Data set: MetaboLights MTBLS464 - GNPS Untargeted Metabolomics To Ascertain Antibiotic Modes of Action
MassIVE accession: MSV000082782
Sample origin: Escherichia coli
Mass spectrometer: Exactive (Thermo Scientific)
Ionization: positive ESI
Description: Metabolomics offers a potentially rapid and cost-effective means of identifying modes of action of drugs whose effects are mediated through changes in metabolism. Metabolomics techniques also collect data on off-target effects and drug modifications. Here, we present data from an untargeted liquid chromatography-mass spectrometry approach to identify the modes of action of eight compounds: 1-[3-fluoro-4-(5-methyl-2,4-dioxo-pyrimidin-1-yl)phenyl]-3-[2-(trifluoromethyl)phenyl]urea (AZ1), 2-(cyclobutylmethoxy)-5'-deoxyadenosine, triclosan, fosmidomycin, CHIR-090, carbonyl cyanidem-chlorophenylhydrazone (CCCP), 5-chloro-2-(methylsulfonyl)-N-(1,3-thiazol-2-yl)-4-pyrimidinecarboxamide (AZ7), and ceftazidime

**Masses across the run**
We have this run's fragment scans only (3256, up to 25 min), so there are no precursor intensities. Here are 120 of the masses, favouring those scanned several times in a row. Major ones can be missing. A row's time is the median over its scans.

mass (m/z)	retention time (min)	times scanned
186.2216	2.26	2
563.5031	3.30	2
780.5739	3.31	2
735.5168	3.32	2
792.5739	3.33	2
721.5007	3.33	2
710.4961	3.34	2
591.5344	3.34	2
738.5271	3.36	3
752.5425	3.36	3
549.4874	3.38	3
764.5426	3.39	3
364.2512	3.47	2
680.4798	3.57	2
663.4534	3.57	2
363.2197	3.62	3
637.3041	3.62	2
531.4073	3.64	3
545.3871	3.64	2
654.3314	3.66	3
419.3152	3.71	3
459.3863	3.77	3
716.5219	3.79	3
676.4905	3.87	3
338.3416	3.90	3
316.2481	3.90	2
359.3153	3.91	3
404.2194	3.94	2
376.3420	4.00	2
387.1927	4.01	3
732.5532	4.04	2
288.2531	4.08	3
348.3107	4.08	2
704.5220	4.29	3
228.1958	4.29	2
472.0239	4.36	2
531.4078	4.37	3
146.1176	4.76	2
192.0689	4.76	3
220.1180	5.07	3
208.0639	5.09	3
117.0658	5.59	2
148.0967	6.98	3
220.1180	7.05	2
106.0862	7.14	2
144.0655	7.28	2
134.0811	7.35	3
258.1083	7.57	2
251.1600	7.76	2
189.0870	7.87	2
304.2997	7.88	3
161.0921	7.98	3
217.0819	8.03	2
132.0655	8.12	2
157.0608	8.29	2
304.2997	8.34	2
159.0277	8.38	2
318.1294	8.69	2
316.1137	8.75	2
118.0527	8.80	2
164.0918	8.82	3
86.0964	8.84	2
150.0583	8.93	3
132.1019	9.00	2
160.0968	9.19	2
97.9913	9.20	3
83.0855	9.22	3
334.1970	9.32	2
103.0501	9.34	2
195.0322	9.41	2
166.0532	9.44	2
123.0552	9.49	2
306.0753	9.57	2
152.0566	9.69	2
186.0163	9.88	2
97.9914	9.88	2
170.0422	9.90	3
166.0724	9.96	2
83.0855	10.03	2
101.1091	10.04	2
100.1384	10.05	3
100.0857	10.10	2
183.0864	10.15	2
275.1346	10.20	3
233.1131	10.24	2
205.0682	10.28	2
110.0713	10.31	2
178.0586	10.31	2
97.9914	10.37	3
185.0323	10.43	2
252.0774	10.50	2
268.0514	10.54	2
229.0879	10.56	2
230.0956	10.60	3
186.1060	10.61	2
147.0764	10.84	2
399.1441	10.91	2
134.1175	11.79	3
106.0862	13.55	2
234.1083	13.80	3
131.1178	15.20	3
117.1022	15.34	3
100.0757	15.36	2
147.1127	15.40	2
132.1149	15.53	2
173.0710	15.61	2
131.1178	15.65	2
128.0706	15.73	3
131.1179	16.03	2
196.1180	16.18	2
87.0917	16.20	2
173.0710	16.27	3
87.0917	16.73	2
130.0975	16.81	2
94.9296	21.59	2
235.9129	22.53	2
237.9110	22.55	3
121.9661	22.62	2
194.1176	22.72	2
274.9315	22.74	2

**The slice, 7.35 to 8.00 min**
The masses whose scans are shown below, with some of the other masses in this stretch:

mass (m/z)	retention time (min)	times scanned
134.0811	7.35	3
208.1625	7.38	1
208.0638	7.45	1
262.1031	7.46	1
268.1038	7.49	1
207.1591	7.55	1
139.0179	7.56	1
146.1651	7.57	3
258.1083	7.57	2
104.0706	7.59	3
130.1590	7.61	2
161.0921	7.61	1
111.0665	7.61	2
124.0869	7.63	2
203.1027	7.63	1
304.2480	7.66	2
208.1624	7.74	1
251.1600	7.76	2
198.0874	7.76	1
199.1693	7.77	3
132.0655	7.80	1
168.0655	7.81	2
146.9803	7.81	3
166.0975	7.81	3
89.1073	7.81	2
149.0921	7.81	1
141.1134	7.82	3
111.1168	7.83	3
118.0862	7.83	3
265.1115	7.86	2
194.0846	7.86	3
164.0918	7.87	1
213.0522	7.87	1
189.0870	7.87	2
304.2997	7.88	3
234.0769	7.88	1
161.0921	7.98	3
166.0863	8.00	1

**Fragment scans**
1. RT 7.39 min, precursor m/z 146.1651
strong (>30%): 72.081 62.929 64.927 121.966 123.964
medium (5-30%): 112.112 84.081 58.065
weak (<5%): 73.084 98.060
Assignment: Tentatively spermidine, NCCCCNCCCN or a related isomer (C7H19N3, [M+H]+). Some main peaks are unassigned, so the spectrum may be mixed.

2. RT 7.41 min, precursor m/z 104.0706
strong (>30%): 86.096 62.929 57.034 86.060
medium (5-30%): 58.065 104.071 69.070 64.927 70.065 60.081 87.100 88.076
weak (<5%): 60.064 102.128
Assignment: C4H10NO2+; most likely C4H9NO2 as [M+H]+. No structure assigned. Some main peaks are unassigned, so the spectrum may be mixed.

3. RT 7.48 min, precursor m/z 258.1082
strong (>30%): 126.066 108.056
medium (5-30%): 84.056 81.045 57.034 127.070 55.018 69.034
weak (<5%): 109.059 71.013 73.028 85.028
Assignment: C10H16N3O5+; most likely C10H15N3O5 as [M+H]+. No structure assigned. Class: Organooxygen compounds.
Peak formulas, by exact mass: 55.018: C3H3O+; 57.034: C3H5O+; 69.034: C4H5O+ (C6H11N3O4 lost); 71.013: C3H3O2+ (C7H13N3O3 lost); 73.028: C3H5O2+ (C7H11N3O3 lost); 81.045: C4H5N2+ (C6H11NO5 lost); 84.056: C3H6N3+ (C7H10O5 lost); 85.028: C4H5O2+ (C6H11N3O3 lost); 108.056: C5H6N3+ (C5H10O5 lost); 126.066: C5H8N3O+ (C5H8O4 lost)
Candidates for C10H15N3O5 [M+H]+, with the chance of each: CC(=O)c1ncn(C2OC(CO)C(O)C2O)c1N (in silico) 0.15; CC(=O)c1c[nH]c(=N)n1C1OC(CO)C(O)C1O (in silico) 0.03; something else 0.82

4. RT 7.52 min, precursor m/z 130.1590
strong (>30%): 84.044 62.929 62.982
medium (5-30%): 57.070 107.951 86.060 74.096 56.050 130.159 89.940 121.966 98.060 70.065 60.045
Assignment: Ion formula probably C8H20N+. Some main peaks are unassigned, so the spectrum may be mixed.

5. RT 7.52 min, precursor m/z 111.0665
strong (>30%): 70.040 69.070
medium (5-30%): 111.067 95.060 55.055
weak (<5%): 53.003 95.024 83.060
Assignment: The ion is C4H7N4+.

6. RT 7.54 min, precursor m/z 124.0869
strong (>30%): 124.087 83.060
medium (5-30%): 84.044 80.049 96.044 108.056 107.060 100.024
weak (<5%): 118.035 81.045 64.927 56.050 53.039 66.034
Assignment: The ion is C6H10N3+.
Peak formulas, by exact mass: 53.039: C4H5+ (C2H5N3 lost); 56.050: C3H6N+ (C3H4N2 lost); 66.034: C4H4N+ (C2H6N2 lost); 80.049: C5H6N+ (CH4N2 lost); 81.045: C4H5N2+ (C2H5N lost); 83.060: C4H7N2+ (C2H3N lost); 107.060: C6H7N2+ (NH3 lost); 108.056: C5H6N3+ (CH4 lost); 124.087: precursor

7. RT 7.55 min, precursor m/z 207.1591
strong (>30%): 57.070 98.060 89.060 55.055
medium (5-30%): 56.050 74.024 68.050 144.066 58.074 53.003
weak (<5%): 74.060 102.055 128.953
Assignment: C10H23O4+; most likely C10H22O4 as [M+H]+. No structure assigned. Class: Organooxygen compounds.
Peak formulas, by exact mass: 53.003: C3HO+; 55.055: C4H7+; 57.070: C4H9+ (C6H14O4 lost); 89.060: C4H9O2+ (C6H14O2 lost)
Candidates for C10H22O4 [M+H]+, with the chance of each: Triethylene glycol monobutyl ether, CCCCOCCOCCOCCO 0.24; something else 0.76

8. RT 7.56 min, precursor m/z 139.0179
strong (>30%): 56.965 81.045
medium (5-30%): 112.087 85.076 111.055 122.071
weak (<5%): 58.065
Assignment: No formula scored well. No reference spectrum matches.

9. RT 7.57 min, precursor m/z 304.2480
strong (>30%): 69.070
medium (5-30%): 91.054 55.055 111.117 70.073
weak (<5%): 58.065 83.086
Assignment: The ion is C16H34NO4+. Class: Carboxylic acids and derivatives.
Peak formulas, by exact mass: 55.055: C4H7+; 69.070: C5H9+; 91.054: C7H7+; 111.117: C8H15+ (C8H19NO4 lost)

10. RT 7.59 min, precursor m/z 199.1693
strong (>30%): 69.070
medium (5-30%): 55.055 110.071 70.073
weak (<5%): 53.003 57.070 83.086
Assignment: The ion is C12H23O2+.
Peak formulas, by exact mass: 53.003: C3HO+; 55.055: C4H7+ (C8H16O2 lost); 57.070: C4H9+ (C8H14O2 lost); 69.070: C5H9+ (C7H14O2 lost); 83.086: C6H11+ (C6H12O2 lost)

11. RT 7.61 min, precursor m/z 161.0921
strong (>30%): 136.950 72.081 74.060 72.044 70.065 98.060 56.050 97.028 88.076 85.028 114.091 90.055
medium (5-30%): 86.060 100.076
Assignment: Ion formula probably C6H13N2O3+.
Peak formulas, by exact mass: 56.050: C3H6N+ (C3H7NO3 lost); 70.065: C4H8N+ (C2H5NO3 lost); 72.044: C3H6NO+ (C3H7NO2 lost); 72.081: C4H10N+ (C2H3NO3 lost); 74.060: C3H8NO+ (C3H5NO2 lost); 85.028: C4H5O2+ (C2H8N2O lost); 86.060: C4H8NO+ (C2H5NO2 lost); 88.076: C4H10NO+ (C2H3NO2 lost); 90.055: C3H8NO2+ (C3H5NO lost); 97.028: C5H5O2+; 98.060: C5H8NO+ (CH5NO2 lost); 100.076: C5H10NO+ (CH3NO2 lost)

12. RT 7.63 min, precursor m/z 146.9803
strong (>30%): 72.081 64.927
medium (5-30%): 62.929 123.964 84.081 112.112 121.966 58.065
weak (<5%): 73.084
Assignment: No formula scored well. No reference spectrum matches.

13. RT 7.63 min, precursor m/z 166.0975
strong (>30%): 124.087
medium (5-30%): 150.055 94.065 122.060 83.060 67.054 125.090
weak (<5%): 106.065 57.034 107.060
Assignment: C8H12N3O+; most likely C8H11N3O as [M+H]+. No structure assigned.
Peak formulas, by exact mass: 57.034: C3H5O+ (C5H7N3 lost); 67.054: C5H7+ (C3H5N3O lost); 83.060: C4H7N2+ (C4H5NO lost); 94.065: C6H8N+ (C2H4N2O lost); 106.065: C7H8N+ (CH4N2O lost); 107.060: C6H7N2+ (C2H5NO lost); 122.060: C7H8NO+ (CH4N2 lost); 124.087: C6H10N3+ (C2H2O lost)

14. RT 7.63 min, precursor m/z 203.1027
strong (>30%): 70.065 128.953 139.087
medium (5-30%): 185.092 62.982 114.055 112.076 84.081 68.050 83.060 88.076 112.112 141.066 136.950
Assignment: C8H15N2O4+; most likely C8H14N2O4 as [M+H]+. No structure assigned.
Peak formulas, by exact mass: 68.050: C4H6N+ (C4H9NO4 lost); 70.065: C4H8N+ (C4H7NO4 lost); 83.060: C4H7N2+ (C4H8O4 lost); 84.081: C5H10N+ (C3H5NO4 lost); 88.076: C4H10NO+ (C4H5NO3 lost); 112.076: C6H10NO+ (C2H5NO3 lost); 112.112: C7H14N+ (CHNO4 lost); 114.055: C5H8NO2+ (C3H7NO2 lost); 139.087: C7H11N2O+ (CH2O2 + H2O lost); 141.066: C6H9N2O2+ (C2H6O2 lost); 185.092: C8H13N2O3+ (H2O lost)
Candidates for C8H14N2O4 [M+H]+, with the chance of each: 1,4-bis(2-hydroxyethyl)piperazine-2,3-dione, O=C1C(=O)N(CCO)CCN1CCO 0.18; 3,6-bis[(1R)-1-hydroxyethyl]piperazine-2,5-dione, CC(O)C1NC(=O)C(C(C)O)NC1=O 0.14; something else 0.68

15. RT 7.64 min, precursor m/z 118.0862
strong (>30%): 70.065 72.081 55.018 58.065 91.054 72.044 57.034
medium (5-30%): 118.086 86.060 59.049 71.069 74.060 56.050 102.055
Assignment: The ion is C5H12NO2+.
Peak formulas, by exact mass: 55.018: C3H3O+; 57.034: C3H5O+ (C2H7NO lost); 59.049: C3H7O+ (C2H5NO lost); 118.086: precursor

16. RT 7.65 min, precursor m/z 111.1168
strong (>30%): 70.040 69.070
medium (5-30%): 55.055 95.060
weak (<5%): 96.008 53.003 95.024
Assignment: The ion is C8H15+. Some main peaks are unassigned, so the spectrum may be mixed.

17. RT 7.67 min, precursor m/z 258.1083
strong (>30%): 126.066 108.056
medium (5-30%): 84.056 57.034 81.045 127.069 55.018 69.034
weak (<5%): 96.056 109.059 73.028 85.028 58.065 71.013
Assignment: C10H16N3O5+; most likely C10H15N3O5 as [M+H]+. No structure assigned. Class: Organooxygen compounds.
Peak formulas, by exact mass: 55.018: C3H3O+; 57.034: C3H5O+; 69.034: C4H5O+ (C6H11N3O4 lost); 73.028: C3H5O2+ (C7H11N3O3 lost); 81.045: C4H5N2+ (C6H11NO5 lost); 84.056: C3H6N3+ (C7H10O5 lost); 85.028: C4H5O2+ (C6H11N3O3 lost); 96.056: C4H6N3+ (C6H10O5 lost); 108.056: C5H6N3+ (C5H10O5 lost); 126.066: C5H8N3O+ (C5H8O4 lost)
Candidates for C10H15N3O5 [M+H]+, with the chance of each: CC(=O)c1ncn(C2OC(CO)C(O)C2O)c1N (in silico) 0.15; CC(=O)c1c[nH]c(=N)n1C1OC(CO)C(O)C1O (in silico) 0.03; something else 0.82

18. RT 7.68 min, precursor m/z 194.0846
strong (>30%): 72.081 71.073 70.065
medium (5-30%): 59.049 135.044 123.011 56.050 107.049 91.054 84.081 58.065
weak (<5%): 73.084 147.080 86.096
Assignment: Ion formula probably C7H16NO3S+.
Peak formulas, by exact mass: 56.050: C3H6N+ (C4H10O3S lost); 58.065: C3H8N+ (C4H8O3S lost); 59.049: C3H7O+ (C4H9NO2S lost); 70.065: C4H8N+ (C3H8O3S lost); 72.081: C4H10N+ (C3H6O3S lost); 84.081: C5H10N+ (C2H6O3S lost); 86.096: C5H12N+ (C2H4O3S lost); 91.054: C7H7+; 107.049: C7H7O+; 123.011: C3H7O3S+ (C4H9N lost)

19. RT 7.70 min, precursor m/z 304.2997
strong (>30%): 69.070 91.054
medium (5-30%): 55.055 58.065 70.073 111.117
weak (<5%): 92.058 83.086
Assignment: The ion is C21H38N+. Class: Benzene and substituted derivatives.
Peak formulas, by exact mass: 55.055: C4H7+; 58.065: C3H8N+; 69.070: C5H9+; 91.054: C7H7+; 111.117: C8H15+ (C13H23N lost)

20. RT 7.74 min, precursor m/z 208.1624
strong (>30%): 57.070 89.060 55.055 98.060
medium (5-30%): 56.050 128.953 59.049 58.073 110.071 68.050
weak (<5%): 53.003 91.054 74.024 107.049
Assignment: C10H23O4+; most likely C10H22O4 as [M+H]+. No structure assigned. Class: Organooxygen compounds. What was isolated is the M+1 isotope of that ion.

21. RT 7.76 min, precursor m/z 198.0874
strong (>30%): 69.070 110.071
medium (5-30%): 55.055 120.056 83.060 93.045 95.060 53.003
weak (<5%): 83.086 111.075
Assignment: Likely N-Acetylhistidine, CC(=O)NC(Cc1cnc[nH]1)C(=O)O (C8H11N3O3, [M+H]+). Class: Carboxylic acids and derivatives.
Peak formulas, by exact mass: 53.003: C3HO+ (C5H11N3O2 lost); 55.055: C4H7+ (C4H5N3O3 lost); 69.070: C5H9+ (C3H3N3O3 lost); 83.060: C4H7N2+ (C4H5NO3 lost); 83.086: C6H11+ (C2HN3O3 lost); 93.045: C5H5N2+ (C3H7NO3 lost); 95.060: C5H7N2+ (C3H5NO3 lost); 110.071: C5H8N3+ histidine immonium; 120.056: C6H6N3+ (C2H6O3 lost)
Candidates for C8H11N3O3 [M+H]+, with the chance of each: N-Acetylhistidine, CC(=O)NC(Cc1cnc[nH]1)C(=O)O 0.89; methyl (2S)-2-formamido-3-(1H-imidazol-5-yl)propanoate, COC(=O)C(Cc1cnc[nH]1)NC=O 0.06; something else 0.05

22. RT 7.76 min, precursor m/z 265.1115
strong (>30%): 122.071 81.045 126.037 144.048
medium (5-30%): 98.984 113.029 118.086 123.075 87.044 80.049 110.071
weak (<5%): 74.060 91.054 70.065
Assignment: Tentative: Thiamine (C12H17N4OS, [M]+), c1(C)c(CCO)sc[n+]1Cc1cnc(C)[nH]c1=N, or a close isomer. Compound class: Organoheterocyclic compounds / Diazines.
Peak formulas, by exact mass: 80.049: C5H6N+ (C7H11N3OS lost); 81.045: C4H5N2+ (C8H12N2OS lost); 122.071: C6H8N3+ (C6H9NOS lost); 126.037: C6H8NS+ (C6H9N3O lost); 144.048: C6H10NOS+ (C6H7N3 lost)

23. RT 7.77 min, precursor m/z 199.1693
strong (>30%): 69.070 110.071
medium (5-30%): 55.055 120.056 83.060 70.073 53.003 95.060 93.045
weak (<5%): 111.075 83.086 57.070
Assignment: Ion formula probably C12H23O2+. A better scan would help confirm this.
Peak formulas, by exact mass: 53.003: C3HO+; 55.055: C4H7+ (C8H16O2 lost); 57.070: C4H9+ (C8H14O2 lost); 69.070: C5H9+ (C7H14O2 lost); 83.086: C6H11+ (C6H12O2 lost)
Candidates for C12H22O2 [M+H]+, with the chance of each: Citronellyl acetate, CC(=O)OCCC(C)CCC=C(C)C 0.14; Citronellyloxyacetaldehyde, CC(C)=CCCC(C)CCOCC=O 0.06; something else 0.80

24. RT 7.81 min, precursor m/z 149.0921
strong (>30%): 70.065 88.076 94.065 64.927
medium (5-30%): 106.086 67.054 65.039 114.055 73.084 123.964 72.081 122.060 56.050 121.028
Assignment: C5H13N2O3+; most likely C5H12N2O3 as [M+H]+. No structure assigned.
Peak formulas, by exact mass: 56.050: C3H6N+ (C2H7NO3 lost); 70.065: C4H8N+ (CH5NO3 lost); 72.081: C4H10N+ (CH3NO3 lost); 88.076: C4H10NO+ (CH3NO2 lost); 106.086: C4H12NO2+ (HNCO lost); 114.055: C5H8NO2+ (H2O + NH3 lost)

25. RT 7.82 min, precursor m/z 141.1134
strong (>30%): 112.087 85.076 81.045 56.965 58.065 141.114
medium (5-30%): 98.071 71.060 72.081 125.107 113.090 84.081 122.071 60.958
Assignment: Likely Methenamine, C1N2CN3CN1CN(C2)C3 (C6H12N4, [M+H]+). Class: Diazinanes.
Peak formulas, by exact mass: 58.065: C3H8N+ (C3H5N3 lost); 71.060: C3H7N2+ (C3H6N2 lost); 72.081: C4H10N+ (C2H3N3 lost); 81.045: C4H5N2+ (C2H8N2 lost); 84.081: C5H10N+ (CH3N3 lost); 85.076: C4H9N2+ (C2H4N2 lost); 98.071: C4H8N3+ (C2H5N lost); 112.087: C5H10N3+ (CH3N lost); 141.114: precursor
Candidates for C6H12N4 [M+H]+, with the chance of each: Methenamine, C1N2CN3CN1CN(C2)C3 0.83; something else 0.17

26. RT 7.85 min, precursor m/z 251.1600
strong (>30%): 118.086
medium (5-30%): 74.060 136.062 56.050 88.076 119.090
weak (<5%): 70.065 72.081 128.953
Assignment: Tentatively O=C(CN(CCO)CCO)N(CCO)CCO (C10H22N2O5, [M+H]+).
Peak formulas, by exact mass: 56.050: C3H6N+ (C7H17NO5 lost); 70.065: C4H8N+ (C6H15NO5 lost); 74.060: C3H8NO+ (C7H15NO4 lost); 88.076: C4H10NO+ (C6H13NO4 lost); 118.086: C5H12NO2+ (C5H11NO3 lost)
Candidates for C10H22N2O5 [M+H]+, with the chance of each: O=C(CN(CCO)CCO)N(CCO)CCO 0.52; OCCN(C=C(CO)N(CO)CCO)CCO 0.11; something else 0.37

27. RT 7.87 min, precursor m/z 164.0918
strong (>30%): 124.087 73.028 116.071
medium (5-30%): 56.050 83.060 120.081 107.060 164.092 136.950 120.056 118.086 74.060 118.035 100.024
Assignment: C6H14NO4+; most likely C6H13NO4 as [M+H]+. No structure assigned. Some main peaks are unassigned, so the spectrum may be mixed.

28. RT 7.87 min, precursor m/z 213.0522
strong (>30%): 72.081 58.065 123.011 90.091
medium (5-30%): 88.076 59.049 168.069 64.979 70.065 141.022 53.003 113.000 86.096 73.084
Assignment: Low-mass fragments fit 90.091 C4H12NO+, 88.076 C4H10NO+, 72.081 C4H10N+, 70.065 C4H8N+, 59.049 C3H7O+, 58.065 C3H8N+. No formula scored well. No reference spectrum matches.

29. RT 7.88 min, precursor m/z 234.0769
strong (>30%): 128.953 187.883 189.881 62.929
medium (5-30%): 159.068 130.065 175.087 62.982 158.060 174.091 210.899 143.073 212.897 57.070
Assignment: The ion is C7H17NNaO4S+. This ion alone may not settle the call. Some main peaks are unassigned, so the spectrum may be mixed.

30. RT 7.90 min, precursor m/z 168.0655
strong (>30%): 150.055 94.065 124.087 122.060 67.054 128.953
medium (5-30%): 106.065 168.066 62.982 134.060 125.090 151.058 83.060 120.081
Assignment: Tentatively Pyridoxal, Cc1ncc(CO)c(C=O)c1O or a related isomer (C8H9NO3, [M+H]+).
Peak formulas, by exact mass: 67.054: C5H7+ (C3H3NO3 lost); 94.065: C6H8N+ (C2H2O3 lost); 106.065: C7H8N+ (CH2O3 lost); 122.060: C7H8NO+ (CH2O2 lost); 150.055: C8H8NO2+ (H2O lost); 168.066: precursor
Candidates for C8H9NO3 [M+H]+, with the chance of each: Pyridoxal, Cc1ncc(CO)c(C=O)c1O 0.26; something else 0.74

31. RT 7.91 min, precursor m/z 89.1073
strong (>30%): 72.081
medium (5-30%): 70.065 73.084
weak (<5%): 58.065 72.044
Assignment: C4H13N2+; most likely C4H12N2 as [M+H]+. No structure assigned. Class: Organonitrogen compounds.
Peak formulas, by exact mass: 72.081: C4H10N+ (NH3 lost)
Candidates for C4H12N2 [M+H]+, with the chance of each: Putrescine, NCCCCN 0.44; something else 0.56

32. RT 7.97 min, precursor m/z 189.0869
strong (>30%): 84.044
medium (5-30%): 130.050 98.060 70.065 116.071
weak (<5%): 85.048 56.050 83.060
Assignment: Tentative: Aceglutamide (C7H12N2O4, [M+H]+), CC(O)=NC(CCC(=N)O)C(=O)O, or a close isomer.
Peak formulas, by exact mass: 56.050: C3H6N+ (C4H7NO4 lost); 83.060: C4H7N2+ (C3H6O4 lost); 84.044: C4H6NO+ (C3H7NO3 lost); 130.050: C5H8NO3+ (C2H5NO lost)

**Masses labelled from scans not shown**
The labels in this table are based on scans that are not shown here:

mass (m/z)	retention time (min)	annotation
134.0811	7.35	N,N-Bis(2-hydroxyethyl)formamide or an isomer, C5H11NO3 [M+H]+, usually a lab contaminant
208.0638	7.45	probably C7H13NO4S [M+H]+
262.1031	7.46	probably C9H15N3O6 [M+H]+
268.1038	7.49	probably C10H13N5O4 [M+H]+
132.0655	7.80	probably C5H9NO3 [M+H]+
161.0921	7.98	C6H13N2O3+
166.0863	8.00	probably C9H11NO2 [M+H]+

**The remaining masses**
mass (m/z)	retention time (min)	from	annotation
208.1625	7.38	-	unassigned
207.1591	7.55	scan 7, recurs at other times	probably C10H22O4 [M+H]+ (perhaps background, or a peak's tail)
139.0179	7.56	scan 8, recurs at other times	unassigned (perhaps background, or a peak's tail)
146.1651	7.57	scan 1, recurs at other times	tentatively spermidine or an isomer, C7H19N3 [M+H]+ (the spectrum may be mixed) (perhaps background, or a peak's tail)
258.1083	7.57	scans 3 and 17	probably C10H15N3O5 [M+H]+
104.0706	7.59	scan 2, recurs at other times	probably C4H9NO2 [M+H]+ (the spectrum may be mixed) (perhaps background, or a peak's tail)
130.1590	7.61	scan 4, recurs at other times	tentatively C8H20N+ (the spectrum may be mixed) (perhaps background, or a peak's tail)
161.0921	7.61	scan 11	tentatively C6H13N2O3+
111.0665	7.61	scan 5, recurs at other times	C4H7N4+ (perhaps background, or a peak's tail)
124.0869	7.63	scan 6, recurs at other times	C6H10N3+ (perhaps background, or a peak's tail)
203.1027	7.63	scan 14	probably C8H14N2O4 [M+H]+
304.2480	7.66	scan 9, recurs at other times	C16H34NO4+ (perhaps background, or a peak's tail)
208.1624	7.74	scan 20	perhaps an isotope peak of C10H23O4+
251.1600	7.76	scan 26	tentatively O=C(CN(CCO)CCO)N(CCO)CCO, C10H22N2O5 [M+H]+
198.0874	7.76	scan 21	likely N-Acetylhistidine, C8H11N3O3 [M+H]+
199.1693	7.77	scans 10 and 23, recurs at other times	C12H23O2+ (perhaps background, or a peak's tail)
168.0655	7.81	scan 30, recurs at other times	tentatively Pyridoxal or an isomer, C8H9NO3 [M+H]+ (perhaps background, or a peak's tail)
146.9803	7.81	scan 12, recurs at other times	unassigned (perhaps background, or a peak's tail)
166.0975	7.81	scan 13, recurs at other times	probably C8H11N3O [M+H]+ (perhaps background, or a peak's tail)
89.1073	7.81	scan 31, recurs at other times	probably C4H12N2 [M+H]+ (perhaps background, or a peak's tail)
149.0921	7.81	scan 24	probably C5H12N2O3 [M+H]+
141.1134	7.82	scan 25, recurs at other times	likely Methenamine, C6H12N4 [M+H]+, usually a lab contaminant (perhaps background, or a peak's tail)
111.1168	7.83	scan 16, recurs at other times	probably C8H15+ (the spectrum may be mixed) (perhaps background, or a peak's tail)
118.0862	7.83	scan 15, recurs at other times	C5H12NO2+ (perhaps background, or a peak's tail)
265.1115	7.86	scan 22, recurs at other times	tentatively Thiamine or an isomer, C12H17N4OS [M]+ (perhaps background, or a peak's tail)
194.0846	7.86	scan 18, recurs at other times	tentatively C7H16NO3S+ (perhaps background, or a peak's tail)
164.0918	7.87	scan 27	probably C6H13NO4 [M+H]+ (the spectrum may be mixed)
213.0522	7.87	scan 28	unassigned
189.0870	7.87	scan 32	tentatively Aceglutamide or an isomer, C7H12N2O4 [M+H]+
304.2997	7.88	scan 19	C21H38N+
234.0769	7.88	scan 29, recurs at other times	probably C7H17NNaO4S+ (the spectrum may be mixed) (perhaps background, or a peak's tail)